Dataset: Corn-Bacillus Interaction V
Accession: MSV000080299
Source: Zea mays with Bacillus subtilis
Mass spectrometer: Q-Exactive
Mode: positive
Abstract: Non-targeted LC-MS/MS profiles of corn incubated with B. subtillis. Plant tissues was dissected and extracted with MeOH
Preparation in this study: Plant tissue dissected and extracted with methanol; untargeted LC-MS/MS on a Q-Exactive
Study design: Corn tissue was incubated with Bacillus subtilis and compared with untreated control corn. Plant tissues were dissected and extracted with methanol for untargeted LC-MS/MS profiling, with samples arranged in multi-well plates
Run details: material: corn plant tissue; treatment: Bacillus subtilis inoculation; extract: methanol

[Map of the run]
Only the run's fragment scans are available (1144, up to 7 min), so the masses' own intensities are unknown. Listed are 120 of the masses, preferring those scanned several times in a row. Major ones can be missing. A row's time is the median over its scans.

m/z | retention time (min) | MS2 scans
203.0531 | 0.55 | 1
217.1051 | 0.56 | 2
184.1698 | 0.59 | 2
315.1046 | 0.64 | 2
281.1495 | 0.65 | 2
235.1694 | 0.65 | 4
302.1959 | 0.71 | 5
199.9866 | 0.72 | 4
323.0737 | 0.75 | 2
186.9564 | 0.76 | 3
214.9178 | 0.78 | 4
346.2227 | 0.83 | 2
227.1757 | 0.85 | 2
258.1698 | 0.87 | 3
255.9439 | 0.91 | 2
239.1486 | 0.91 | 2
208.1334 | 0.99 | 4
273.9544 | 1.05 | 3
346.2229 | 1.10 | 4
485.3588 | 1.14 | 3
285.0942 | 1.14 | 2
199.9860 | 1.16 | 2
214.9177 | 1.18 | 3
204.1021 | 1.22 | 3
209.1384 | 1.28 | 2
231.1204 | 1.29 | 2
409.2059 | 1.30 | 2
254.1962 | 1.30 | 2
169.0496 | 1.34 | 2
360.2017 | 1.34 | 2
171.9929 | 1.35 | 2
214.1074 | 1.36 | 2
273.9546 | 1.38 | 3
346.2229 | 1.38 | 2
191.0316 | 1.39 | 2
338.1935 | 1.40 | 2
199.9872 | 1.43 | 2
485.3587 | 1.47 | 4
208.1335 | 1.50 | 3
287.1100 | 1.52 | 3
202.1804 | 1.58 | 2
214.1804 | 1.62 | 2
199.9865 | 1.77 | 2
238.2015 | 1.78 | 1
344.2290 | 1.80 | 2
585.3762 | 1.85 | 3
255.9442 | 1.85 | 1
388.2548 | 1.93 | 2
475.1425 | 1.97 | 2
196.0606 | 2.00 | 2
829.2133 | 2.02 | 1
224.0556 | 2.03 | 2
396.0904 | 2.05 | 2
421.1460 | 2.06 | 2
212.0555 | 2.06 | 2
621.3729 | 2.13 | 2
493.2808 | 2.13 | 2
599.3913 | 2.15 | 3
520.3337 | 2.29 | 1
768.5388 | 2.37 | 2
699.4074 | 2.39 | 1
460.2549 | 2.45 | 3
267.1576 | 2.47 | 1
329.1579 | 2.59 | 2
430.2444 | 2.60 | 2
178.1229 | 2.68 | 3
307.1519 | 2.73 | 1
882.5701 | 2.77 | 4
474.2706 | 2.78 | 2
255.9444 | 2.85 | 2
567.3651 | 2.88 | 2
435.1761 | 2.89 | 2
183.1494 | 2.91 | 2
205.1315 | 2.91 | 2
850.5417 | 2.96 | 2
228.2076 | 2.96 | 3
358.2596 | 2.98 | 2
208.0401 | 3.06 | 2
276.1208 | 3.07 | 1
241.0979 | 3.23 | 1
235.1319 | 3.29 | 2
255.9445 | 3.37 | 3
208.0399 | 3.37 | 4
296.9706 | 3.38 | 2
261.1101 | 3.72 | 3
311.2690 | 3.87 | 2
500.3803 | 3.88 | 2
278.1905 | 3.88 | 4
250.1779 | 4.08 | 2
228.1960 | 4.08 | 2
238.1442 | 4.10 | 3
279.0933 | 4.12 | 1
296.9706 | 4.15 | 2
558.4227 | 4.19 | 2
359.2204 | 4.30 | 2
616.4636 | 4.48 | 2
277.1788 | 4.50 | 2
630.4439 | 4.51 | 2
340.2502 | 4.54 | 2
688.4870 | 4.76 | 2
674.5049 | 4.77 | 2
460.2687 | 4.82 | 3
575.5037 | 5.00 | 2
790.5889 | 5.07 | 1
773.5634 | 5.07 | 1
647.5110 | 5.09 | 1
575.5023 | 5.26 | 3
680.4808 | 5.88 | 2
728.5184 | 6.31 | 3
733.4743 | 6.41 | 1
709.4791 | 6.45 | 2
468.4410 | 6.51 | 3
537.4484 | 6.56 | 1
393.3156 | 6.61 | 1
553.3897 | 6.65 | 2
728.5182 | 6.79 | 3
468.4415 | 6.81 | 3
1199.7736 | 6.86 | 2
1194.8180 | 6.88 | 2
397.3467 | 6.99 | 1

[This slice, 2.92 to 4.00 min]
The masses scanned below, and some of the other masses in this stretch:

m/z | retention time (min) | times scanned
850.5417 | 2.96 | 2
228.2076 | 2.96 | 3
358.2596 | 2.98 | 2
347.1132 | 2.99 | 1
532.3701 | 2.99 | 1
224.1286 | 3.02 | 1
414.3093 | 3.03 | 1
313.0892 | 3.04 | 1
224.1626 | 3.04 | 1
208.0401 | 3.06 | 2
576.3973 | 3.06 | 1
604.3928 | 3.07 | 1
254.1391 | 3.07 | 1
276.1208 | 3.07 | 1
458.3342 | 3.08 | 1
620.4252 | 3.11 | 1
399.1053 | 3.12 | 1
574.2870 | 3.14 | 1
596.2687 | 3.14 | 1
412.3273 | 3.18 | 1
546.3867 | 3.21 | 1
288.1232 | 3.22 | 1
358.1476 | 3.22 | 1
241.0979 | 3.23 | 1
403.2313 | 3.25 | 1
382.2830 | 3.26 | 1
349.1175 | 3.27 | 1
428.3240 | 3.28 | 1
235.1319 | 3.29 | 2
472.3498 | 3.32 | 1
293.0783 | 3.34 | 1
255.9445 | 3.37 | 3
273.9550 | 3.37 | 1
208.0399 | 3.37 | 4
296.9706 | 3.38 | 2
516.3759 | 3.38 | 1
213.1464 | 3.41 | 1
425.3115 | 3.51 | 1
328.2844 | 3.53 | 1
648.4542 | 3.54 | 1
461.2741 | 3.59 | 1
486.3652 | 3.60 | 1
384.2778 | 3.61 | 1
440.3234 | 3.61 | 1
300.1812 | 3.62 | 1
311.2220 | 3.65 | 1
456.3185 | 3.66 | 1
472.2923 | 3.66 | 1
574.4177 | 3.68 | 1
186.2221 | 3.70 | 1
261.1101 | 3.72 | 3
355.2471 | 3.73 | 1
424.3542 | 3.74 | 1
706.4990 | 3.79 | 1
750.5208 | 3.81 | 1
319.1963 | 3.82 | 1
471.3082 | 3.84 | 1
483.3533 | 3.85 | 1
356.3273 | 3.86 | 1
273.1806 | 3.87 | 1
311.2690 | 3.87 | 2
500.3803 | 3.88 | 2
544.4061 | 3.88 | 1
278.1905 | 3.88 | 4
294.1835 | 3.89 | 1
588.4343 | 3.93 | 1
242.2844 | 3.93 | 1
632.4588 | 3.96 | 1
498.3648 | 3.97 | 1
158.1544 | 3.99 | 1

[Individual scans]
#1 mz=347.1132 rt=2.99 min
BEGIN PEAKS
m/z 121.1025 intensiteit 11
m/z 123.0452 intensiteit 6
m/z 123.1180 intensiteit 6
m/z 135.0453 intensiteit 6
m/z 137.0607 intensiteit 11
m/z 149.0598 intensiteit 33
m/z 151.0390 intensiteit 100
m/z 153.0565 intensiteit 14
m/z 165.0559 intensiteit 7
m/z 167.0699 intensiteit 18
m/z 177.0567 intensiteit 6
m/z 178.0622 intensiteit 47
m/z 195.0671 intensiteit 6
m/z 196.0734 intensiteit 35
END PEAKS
Ion C18H19O7+, likely [M+H]+ of C18H18O7; structure open.
Ranked candidates for C18H18O7 [M+H]+:
  COc1cc(C(=O)C(CO)Oc2ccc(C=O)cc2OC)ccc1O (in silico) 0.16
  other 0.84
Peak formulas, by exact mass:
  196.0734 = C10H12O4+•
  178.0622 = C10H10O3+•
  167.0699 = C9H11O3+
  151.0390 = C8H7O3+
  149.0598 = C9H9O2+
  137.0607 = C8H9O2+

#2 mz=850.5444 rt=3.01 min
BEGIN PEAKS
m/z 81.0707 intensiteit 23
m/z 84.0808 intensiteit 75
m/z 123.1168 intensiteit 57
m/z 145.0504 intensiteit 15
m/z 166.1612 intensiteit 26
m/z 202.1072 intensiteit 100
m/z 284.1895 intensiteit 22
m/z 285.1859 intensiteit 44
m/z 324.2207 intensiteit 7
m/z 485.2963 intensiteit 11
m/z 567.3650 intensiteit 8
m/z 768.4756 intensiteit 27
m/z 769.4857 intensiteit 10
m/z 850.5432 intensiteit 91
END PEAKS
Small ions: 123.1168 C9H15+, 84.0808 C5H10N+, 81.0707 C6H9+. Often a marker: 84.0808 (lysine or pipecolate immonium); isomers are possible.

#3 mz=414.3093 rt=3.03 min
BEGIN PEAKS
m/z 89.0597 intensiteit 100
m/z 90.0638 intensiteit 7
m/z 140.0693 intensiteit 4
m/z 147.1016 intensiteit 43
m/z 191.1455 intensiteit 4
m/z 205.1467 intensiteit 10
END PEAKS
Ion C19H44NO8+, likely [M+NH4]+ of C19H40O8; structure open.
Peak formulas, by exact mass:
  205.1467 = C13H19NO+•
  147.1016 = C7H15O3+
  89.0597 = C4H9O2+

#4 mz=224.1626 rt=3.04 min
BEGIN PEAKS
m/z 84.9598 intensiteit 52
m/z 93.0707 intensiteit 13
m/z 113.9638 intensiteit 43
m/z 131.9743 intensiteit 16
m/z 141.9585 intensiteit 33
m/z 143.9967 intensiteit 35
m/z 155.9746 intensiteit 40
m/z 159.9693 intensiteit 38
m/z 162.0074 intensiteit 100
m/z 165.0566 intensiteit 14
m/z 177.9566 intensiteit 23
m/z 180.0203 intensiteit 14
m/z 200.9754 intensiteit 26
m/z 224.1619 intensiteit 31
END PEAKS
Ion formula C11H23NNaO2+; adduct and structure open. Another ion of the same compound would help confirm this. Much of the strong signal is not assigned to this ion.

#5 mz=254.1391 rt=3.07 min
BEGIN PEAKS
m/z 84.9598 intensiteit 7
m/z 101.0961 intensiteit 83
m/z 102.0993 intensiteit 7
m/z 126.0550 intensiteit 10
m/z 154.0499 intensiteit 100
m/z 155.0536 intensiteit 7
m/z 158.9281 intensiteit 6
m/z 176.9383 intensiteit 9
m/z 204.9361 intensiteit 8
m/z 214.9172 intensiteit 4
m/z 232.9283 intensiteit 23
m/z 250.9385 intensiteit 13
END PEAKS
Ion C13H20NO4+, likely [M+H]+ of C13H19NO4; structure open.
Peak formulas, by exact mass:
  154.0499 = C7H8NO3+
  126.0550 = C6H8NO2+
  101.0961 = C6H13O+

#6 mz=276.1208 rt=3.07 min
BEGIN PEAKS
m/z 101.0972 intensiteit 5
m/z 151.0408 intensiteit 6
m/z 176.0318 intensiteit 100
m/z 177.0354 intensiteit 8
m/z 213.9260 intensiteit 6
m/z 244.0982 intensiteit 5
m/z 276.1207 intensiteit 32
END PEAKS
Appears at about the same time as scan 5, and the two masses fit one molecule, C13H19NO4, as [M+H]+ there and [M+Na]+ here. The ion is then C13H19NNaO4+.
Peak formulas, by exact mass:
  276.1207 = C13H19NNaO4+ precursor
  176.0318 = C7H7NNaO3+

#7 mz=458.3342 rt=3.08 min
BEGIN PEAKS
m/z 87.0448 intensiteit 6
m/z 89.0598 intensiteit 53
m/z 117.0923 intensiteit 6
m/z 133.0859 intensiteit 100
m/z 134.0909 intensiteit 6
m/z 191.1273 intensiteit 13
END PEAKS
Ion C21H48NO9+, likely [M+NH4]+ of C21H44O9; structure open. Likely class: Organooxygen compounds.
Ranked candidates for C21H44O9 [M+NH4]+:
  CC(CO)OCC(C)OCC(C)OCC(C)OCC(C)OCCOCCOCCO (in silico) 0.09
  CC(O)COC(C)COC(C)COC(C)COC(C)COCCOCCOCCO (in silico) 0.04
  other 0.87
Peak formulas, by exact mass:
  191.1273 = C9H19O4+
  133.0859 = C6H13O3+
  89.0598 = C4H9O2+
  87.0448 = C4H7O2+

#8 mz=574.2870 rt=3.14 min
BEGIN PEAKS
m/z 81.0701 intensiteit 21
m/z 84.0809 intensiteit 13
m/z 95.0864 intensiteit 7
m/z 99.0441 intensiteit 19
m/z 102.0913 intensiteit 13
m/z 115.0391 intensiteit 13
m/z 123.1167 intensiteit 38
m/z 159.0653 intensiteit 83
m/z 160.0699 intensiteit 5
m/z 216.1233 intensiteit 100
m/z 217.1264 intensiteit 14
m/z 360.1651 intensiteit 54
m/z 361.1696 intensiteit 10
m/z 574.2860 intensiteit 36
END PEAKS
Tentative composition C27H44NO12+.
Peak formulas, by exact mass:
  574.2860 = C27H44NO12+ precursor
  360.1651 = C16H26NO8+
  216.1233 = C10H18NO4+
  159.0653 = C7H11O4+
  123.1167 = C9H15+
  115.0391 = C5H7O3+
  102.0913 = C5H12NO+
  99.0441 = C5H7O2+
  95.0864 = C7H11+
  84.0809 = C5H10N+
  81.0701 = C6H9+

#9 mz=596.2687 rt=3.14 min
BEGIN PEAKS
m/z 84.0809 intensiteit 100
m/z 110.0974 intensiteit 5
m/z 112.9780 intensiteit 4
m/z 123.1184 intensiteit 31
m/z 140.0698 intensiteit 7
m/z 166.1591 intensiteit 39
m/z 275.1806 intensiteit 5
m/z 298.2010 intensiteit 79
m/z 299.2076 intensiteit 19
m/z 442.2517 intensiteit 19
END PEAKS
Tentative composition C27H43NNaO12+. Another ion of the same compound would help confirm this.
Peak formulas, by exact mass:
  298.2010 = C16H28NO4+
  275.1806 = C21H23+
  166.1591 = C11H20N+
  140.0698 = C7H10NO2+
  110.0974 = C7H12N+
  84.0809 = C5H10N+

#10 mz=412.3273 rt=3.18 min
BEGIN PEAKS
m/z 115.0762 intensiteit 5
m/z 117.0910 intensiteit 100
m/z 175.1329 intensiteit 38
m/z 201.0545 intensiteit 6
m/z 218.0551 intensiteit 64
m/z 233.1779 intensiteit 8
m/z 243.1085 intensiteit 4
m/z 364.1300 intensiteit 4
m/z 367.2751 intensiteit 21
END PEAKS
Ion C20H46NO7+, likely [M+NH4]+ of C20H42O7; structure open.
Ranked candidates for C20H42O7 [M+NH4]+:
  CCOCC(C)OCC(C)OCC(C)OCC(C)OCC(C)OCC(C)O 0.36
  CCOC(C)COC(C)COC(C)COC(C)COC(C)COC(C)CO 0.25
  other 0.39
Peak formulas, by exact mass:
  175.1329 = C9H19O3+
  117.0910 = C6H13O2+
  115.0762 = C6H11O2+

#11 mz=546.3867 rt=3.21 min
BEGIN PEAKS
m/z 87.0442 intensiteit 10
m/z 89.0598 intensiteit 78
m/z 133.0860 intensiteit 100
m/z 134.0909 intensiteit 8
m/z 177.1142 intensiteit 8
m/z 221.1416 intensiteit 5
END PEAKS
Ion C25H56NO11+, likely [M+NH4]+ of C25H52O11; structure open.
Ranked candidates for C25H52O11 [M+NH4]+:
  CC(CO)OCC(C)OCC(C)OCC(C)OCC(C)OCCOCCOCCOCCOCCO (in silico) 0.11
  CC(O)COC(C)COC(C)COC(C)COC(C)COCCOCCOCCOCCOCCO (in silico) 0.05
  other 0.84
Peak formulas, by exact mass:
  133.0860 = C6H13O3+
  89.0598 = C4H9O2+
  87.0442 = C4H7O2+

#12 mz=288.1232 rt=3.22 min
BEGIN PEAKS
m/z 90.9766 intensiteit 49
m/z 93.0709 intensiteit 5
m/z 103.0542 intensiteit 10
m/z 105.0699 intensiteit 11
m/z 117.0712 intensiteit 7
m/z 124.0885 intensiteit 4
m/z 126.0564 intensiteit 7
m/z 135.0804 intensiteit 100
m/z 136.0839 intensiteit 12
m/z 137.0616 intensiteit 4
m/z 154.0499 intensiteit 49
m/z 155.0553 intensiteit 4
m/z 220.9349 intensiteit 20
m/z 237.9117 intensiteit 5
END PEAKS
Ion C16H18NO4+, likely [M+H]+ of C16H17NO4; structure open.
Peak formulas, by exact mass:
  154.0499 = C7H8NO3+
  135.0804 = C9H11O+
  105.0699 = C8H9+
  103.0542 = C8H7+

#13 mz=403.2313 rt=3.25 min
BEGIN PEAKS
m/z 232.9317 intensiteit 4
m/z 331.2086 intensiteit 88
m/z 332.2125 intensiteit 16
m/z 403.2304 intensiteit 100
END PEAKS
Ion C18H36NaO8+, likely [M+Na]+ of C18H36O8; structure open.
Ranked candidates for C18H36O8 [M+Na]+:
  CCC(C)COCCOCCOCCOCCOCCOCCC(=O)O 0.24
  CC(O)COC(C)COC(C)COC(C)COC(C)COCCC(=O)O 0.23
  CCCCCOCCOCCOCCOCCOCCOCCC(=O)O 0.04
  other 0.49
Peak formulas, by exact mass:
  403.2304 = C18H36NaO8+ precursor
  331.2086 = C15H32NaO6+ (loss of C3H4O2)

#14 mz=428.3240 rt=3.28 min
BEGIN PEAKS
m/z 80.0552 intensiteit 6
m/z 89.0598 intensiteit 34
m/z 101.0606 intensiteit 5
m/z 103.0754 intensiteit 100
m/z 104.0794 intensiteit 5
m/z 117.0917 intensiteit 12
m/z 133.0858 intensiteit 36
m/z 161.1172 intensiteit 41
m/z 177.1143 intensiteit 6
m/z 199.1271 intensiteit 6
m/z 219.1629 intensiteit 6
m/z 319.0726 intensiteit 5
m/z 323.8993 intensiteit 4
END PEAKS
Ion C20H46NO8+, likely [M+NH4]+ of C20H42O8; structure open. Likely class: Glycerolipids.
Peak formulas, by exact mass:
  161.1172 = C8H17O3+
  133.0858 = C6H13O3+
  117.0917 = C6H13O2+
  103.0754 = C5H11O2+
  101.0606 = C5H9O2+
  89.0598 = C4H9O2+

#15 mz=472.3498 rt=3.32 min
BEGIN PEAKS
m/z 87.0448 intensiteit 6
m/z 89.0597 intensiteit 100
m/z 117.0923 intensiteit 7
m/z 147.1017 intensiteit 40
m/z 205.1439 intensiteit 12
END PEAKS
Ion C22H50NO9+, likely [M+NH4]+ of C22H46O9; structure open. Likely class: Organooxygen compounds.
Peak formulas, by exact mass:
  205.1439 = C10H21O4+
  147.1017 = C7H15O3+
  89.0597 = C4H9O2+
  87.0448 = C4H7O2+

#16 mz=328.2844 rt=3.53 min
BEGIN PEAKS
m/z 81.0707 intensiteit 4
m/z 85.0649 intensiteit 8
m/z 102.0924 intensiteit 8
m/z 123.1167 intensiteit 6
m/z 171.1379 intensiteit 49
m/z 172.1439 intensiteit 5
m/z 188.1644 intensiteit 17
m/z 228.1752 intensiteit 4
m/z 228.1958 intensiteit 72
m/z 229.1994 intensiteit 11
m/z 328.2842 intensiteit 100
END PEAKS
Ion C19H38NO3+, likely [M+H]+ of C19H37NO3; structure open.
Peak formulas, by exact mass:
  328.2842 = C19H38NO3+ precursor
  228.1958 = C13H26NO2+
  188.1644 = C10H22NO2+
  171.1379 = C10H19O2+
  123.1167 = C9H15+
  85.0649 = C5H9O+
  81.0707 = C6H9+

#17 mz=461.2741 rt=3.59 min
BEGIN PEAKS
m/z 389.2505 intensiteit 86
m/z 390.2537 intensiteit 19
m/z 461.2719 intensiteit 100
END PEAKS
[M+Na]+ of C21H42O9; a weak lead is CCCCCCOCCOCCOCCOCCOCCOCCOCCC(=O)O or something close to it. Likely class: Carboxylic acids and derivatives.
Ranked candidates for C21H42O9 [M+Na]+:
  CCCCCCOCCOCCOCCOCCOCCOCCOCCC(=O)O 0.38
  CC(O)COC(C)COC(C)COC(C)COC(C)COC(C)COCCC(=O)O 0.17
  CC(O)COC(C)COC(C)COC(C)COC(C)COC(C)COC(C)C(=O)O (in silico) 0.03
  other 0.42
Peak formulas, by exact mass:
  461.2719 = C21H42NaO9+ precursor
  389.2505 = C18H38NaO7+ (loss of C3H4O2)

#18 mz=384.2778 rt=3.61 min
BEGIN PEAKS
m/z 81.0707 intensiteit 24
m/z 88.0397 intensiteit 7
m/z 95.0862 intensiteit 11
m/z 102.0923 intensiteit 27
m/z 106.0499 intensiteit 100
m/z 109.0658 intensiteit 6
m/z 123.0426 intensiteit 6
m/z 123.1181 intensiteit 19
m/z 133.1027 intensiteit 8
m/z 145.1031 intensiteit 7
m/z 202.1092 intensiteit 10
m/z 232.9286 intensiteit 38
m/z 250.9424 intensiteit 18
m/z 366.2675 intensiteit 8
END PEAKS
Small ions: 106.0499 C3H8NO3+, 95.0862 C7H11+, 88.0397 C3H6NO2+, 81.0707 C6H9+.

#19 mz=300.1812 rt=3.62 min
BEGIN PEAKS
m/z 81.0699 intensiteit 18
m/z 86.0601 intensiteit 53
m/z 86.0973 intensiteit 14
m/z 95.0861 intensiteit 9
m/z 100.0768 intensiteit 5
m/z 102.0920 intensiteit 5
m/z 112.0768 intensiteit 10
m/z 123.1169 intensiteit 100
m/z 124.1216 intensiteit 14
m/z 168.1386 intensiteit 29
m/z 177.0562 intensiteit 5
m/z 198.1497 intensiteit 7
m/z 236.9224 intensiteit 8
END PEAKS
Ion formula C15H26NO5+; adduct and structure open.
Peak formulas, by exact mass:
  198.1497 = C11H20NO2+
  168.1386 = C10H18NO+
  123.1169 = C9H15+
  102.0920 = C5H12NO+
  95.0861 = C7H11+
  86.0973 = C5H12N+
  86.0601 = C4H8NO+
  81.0699 = C6H9+

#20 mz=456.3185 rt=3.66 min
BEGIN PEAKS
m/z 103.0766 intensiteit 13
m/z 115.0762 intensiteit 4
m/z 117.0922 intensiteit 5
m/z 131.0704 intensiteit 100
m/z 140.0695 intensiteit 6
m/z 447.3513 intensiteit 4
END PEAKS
Elutes with scan 17, and the two masses fit one molecule, C21H42O9, as [M+Na]+ there and [M+NH4]+ here. The ion is then C21H46NO9+.
Ranked candidates for C21H42O9 [M+NH4]+:
  CC(O)COC(C)COC(C)COC(C)COC(C)COC(C)COC(C)C(=O)O (in silico) 0.19
  CC(O)COC(C)COC(C)COC(C)COC(C)COC(C)COCCC(=O)O 0.08
  other 0.73
Peak formulas, by exact mass:
  131.0704 = C6H11O3+
  115.0762 = C6H11O2+

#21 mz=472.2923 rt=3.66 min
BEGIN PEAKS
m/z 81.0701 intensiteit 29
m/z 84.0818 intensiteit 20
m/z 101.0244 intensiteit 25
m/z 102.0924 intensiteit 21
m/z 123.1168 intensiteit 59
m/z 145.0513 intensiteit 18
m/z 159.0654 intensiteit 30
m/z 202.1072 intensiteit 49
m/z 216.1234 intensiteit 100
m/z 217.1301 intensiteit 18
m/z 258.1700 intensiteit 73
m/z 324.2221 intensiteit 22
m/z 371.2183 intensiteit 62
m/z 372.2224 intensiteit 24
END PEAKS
Small ions: 123.1168 C9H15+, 81.0701 C6H9+.

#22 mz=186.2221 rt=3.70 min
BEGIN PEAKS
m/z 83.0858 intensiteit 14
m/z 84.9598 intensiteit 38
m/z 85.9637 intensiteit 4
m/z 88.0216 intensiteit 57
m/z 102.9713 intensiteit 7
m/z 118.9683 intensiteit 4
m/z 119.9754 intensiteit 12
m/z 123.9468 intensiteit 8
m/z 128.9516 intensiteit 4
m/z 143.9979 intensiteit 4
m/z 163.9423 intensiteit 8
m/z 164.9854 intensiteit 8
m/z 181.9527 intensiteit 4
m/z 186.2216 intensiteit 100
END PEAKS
Tentative composition C12H28N+. This spectrum alone may not be enough to confirm it.

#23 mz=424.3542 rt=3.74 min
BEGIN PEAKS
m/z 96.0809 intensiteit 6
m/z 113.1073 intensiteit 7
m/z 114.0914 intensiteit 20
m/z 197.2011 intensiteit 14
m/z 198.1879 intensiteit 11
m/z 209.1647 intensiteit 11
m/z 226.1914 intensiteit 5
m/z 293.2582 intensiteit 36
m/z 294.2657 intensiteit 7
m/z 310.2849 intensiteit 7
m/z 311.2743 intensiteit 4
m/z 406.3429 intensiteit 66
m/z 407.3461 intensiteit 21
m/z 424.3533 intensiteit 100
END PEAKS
Ion formula C24H46N3O3+; adduct and structure open.
Peak formulas, by exact mass:
  424.3533 = C24H46N3O3+ precursor
  406.3429 = C24H44N3O2+ (loss of H2O)
  311.2743 = C23H35+
  310.2849 = C18H36N3O+
  293.2582 = C18H33N2O+
  226.1914 = C12H24N3O+
  209.1647 = C12H21N2O+
  197.2011 = C12H25N2+
  114.0914 = C6H12NO+
  113.1073 = C6H13N2+
  96.0809 = C6H10N+

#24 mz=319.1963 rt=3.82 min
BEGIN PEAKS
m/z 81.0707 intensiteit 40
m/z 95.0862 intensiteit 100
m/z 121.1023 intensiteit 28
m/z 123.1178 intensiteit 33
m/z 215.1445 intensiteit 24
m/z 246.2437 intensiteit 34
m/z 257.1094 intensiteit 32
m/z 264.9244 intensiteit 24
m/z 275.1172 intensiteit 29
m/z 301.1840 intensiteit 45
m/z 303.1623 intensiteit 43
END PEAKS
Small ions: 95.0862 C7H11+, 81.0707 C6H9+.

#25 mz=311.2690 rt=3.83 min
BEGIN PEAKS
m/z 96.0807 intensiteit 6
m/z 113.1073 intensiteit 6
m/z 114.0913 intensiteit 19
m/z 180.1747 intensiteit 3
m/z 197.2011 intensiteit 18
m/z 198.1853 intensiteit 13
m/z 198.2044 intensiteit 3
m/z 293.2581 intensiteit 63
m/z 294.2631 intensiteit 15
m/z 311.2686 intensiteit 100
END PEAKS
Ion formula C18H35N2O2+; adduct and structure open.
Peak formulas, by exact mass:
  311.2686 = C18H35N2O2+ precursor
  293.2581 = C18H33N2O+ (loss of H2O)
  198.1853 = C12H24NO+
  197.2011 = C12H25N2+
  180.1747 = C12H22N+
  114.0913 = C6H12NO+
  113.1073 = C6H13N2+
  96.0807 = C6H10N+

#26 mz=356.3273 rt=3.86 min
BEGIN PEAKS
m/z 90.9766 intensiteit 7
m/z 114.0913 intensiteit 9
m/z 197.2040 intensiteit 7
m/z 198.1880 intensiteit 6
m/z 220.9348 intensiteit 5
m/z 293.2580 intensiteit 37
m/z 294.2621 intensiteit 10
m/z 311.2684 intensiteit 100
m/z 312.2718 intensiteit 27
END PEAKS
Candidate ion formulas, none certain: C20H42N3O2+, score 0.30. Losses from the precursor: C2H7N to 311.2684.

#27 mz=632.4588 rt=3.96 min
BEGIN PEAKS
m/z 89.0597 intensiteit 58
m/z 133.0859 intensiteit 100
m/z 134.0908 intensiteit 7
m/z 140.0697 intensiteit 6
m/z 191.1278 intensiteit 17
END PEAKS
Ion C30H66NO12+, likely [M+NH4]+ of C30H62O12; structure open.
Ranked candidates for C30H62O12 [M+NH4]+:
  CC(CO)OCC(C)OCC(C)OCC(C)OCC(C)OCC(C)OCC(C)OCC(C)OCCOCCOCCO (in silico) 0.10
  other 0.90
Peak formulas, by exact mass:
  191.1278 = C9H19O4+
  133.0859 = C6H13O3+
  89.0597 = C4H9O2+

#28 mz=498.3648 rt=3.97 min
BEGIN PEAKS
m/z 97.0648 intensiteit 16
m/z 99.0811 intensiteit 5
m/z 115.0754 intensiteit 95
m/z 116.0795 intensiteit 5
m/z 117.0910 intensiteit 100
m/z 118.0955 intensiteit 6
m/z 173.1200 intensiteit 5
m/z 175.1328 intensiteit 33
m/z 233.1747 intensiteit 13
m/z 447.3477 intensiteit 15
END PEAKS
Ion C24H52NO9+, likely [M+NH4]+ of C24H48O9; structure open.
Peak formulas, by exact mass:
  233.1747 = C12H25O4+
  175.1328 = C9H19O3+
  117.0910 = C6H13O2+
  115.0754 = C6H11O2+
  99.0811 = C6H11O+
  97.0648 = C6H9O+

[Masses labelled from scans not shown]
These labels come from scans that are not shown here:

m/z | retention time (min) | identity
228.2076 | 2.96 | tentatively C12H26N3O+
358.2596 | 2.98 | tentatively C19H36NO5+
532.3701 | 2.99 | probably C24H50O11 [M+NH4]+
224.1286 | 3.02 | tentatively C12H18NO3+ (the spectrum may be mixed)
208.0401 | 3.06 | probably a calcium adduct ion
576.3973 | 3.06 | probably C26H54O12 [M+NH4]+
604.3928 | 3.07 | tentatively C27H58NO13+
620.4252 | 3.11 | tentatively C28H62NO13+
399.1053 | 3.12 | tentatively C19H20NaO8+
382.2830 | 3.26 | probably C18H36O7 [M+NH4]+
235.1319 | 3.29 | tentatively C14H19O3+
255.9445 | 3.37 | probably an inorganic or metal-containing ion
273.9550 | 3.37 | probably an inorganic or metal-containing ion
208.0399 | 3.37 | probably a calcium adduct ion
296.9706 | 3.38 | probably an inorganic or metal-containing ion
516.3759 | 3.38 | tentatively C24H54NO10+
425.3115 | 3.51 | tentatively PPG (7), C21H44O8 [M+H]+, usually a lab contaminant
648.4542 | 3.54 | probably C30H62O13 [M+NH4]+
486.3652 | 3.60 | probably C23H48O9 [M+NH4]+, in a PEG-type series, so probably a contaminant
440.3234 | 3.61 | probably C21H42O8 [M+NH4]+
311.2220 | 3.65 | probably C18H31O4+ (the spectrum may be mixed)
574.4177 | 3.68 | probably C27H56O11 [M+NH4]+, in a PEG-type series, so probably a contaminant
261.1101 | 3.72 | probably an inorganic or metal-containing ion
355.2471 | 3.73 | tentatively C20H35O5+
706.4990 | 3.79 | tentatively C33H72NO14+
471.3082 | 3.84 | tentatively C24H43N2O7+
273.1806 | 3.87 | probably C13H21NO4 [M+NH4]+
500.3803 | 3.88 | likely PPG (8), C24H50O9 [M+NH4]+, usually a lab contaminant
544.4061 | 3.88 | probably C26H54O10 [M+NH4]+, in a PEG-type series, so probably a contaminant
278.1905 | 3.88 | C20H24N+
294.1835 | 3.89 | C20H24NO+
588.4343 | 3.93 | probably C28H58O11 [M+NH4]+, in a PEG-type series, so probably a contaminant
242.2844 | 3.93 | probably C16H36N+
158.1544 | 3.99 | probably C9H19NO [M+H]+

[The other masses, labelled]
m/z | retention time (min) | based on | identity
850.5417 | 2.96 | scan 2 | not assigned
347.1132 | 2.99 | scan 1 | probably C18H18O7 [M+H]+
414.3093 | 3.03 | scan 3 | probably C19H40O8 [M+NH4]+, in a PEG-type series, so probably a contaminant
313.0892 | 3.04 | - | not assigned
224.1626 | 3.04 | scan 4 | probably C11H23NNaO2+ (the spectrum may be mixed)
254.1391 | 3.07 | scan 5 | probably C13H19NO4 [M+H]+
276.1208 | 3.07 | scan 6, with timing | probably [M+Na]+ of the molecule that gives 254.1391 (C13H19NO4)
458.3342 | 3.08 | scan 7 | probably C21H44O9 [M+NH4]+, in a PEG-type series, so probably a contaminant
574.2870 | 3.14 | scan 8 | tentatively C27H44NO12+
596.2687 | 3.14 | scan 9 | tentatively C27H43NNaO12+
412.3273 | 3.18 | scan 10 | probably C20H42O7 [M+NH4]+
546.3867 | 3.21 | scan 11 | probably C25H52O11 [M+NH4]+, in a PEG-type series, so probably a contaminant
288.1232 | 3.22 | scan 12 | probably C16H17NO4 [M+H]+
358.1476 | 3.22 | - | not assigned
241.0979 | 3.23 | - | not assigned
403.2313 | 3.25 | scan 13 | probably C18H36O8 [M+Na]+
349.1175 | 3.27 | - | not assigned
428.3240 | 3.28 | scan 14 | probably C20H42O8 [M+NH4]+
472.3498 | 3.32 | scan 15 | probably C22H46O9 [M+NH4]+
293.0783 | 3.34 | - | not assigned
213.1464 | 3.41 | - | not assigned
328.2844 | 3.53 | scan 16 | probably C19H37NO3 [M+H]+
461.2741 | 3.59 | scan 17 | tentatively CCCCCCOCCOCCOCCOCCOCCOCCOCCC(=O)O or an isomer, C21H42O9 [M+Na]+, usually a lab contaminant
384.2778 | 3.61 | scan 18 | not assigned
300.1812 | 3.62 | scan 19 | C15H26NO5+
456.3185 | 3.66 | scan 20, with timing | probably [M+NH4]+ of the molecule that gives 461.2741 (tentatively CCCCCCOCCOCCOCCOCCOCCOCCOCCC(=O)O or an isomer), usually a lab contaminant
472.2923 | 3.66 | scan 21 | not assigned
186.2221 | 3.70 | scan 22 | tentatively C12H28N+
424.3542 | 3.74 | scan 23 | C24H46N3O3+
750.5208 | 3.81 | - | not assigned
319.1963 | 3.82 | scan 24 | not assigned
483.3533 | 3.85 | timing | probably [M+H]+ of the molecule that gives 500.3803 (likely PPG (8)), usually a lab contaminant
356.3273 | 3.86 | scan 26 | not assigned
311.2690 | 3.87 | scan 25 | C18H35N2O2+
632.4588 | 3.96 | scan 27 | probably C30H62O12 [M+NH4]+, in a PEG-type series, so probably a contaminant
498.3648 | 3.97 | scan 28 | probably C24H48O9 [M+NH4]+

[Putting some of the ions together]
- At 3.07 min, 2 masses probably come from one molecule, C13H19NO4: 254.1391 [M+H]+ and 276.1208 [M+Na]+.
- At 3.59 min, 2 masses probably come from one molecule, tentatively CCCCCCOCCOCCOCCOCCOCCOCCOCCC(=O)O or an isomer (C21H42O9), usually a lab contaminant: 461.2741 [M+Na]+ and 456.3185 [M+NH4]+.
- At 3.88 min, 2 masses probably come from one molecule, likely PPG (8) (C24H50O9), usually a lab contaminant: 500.3803 [M+NH4]+ and 483.3533 [M+H]+.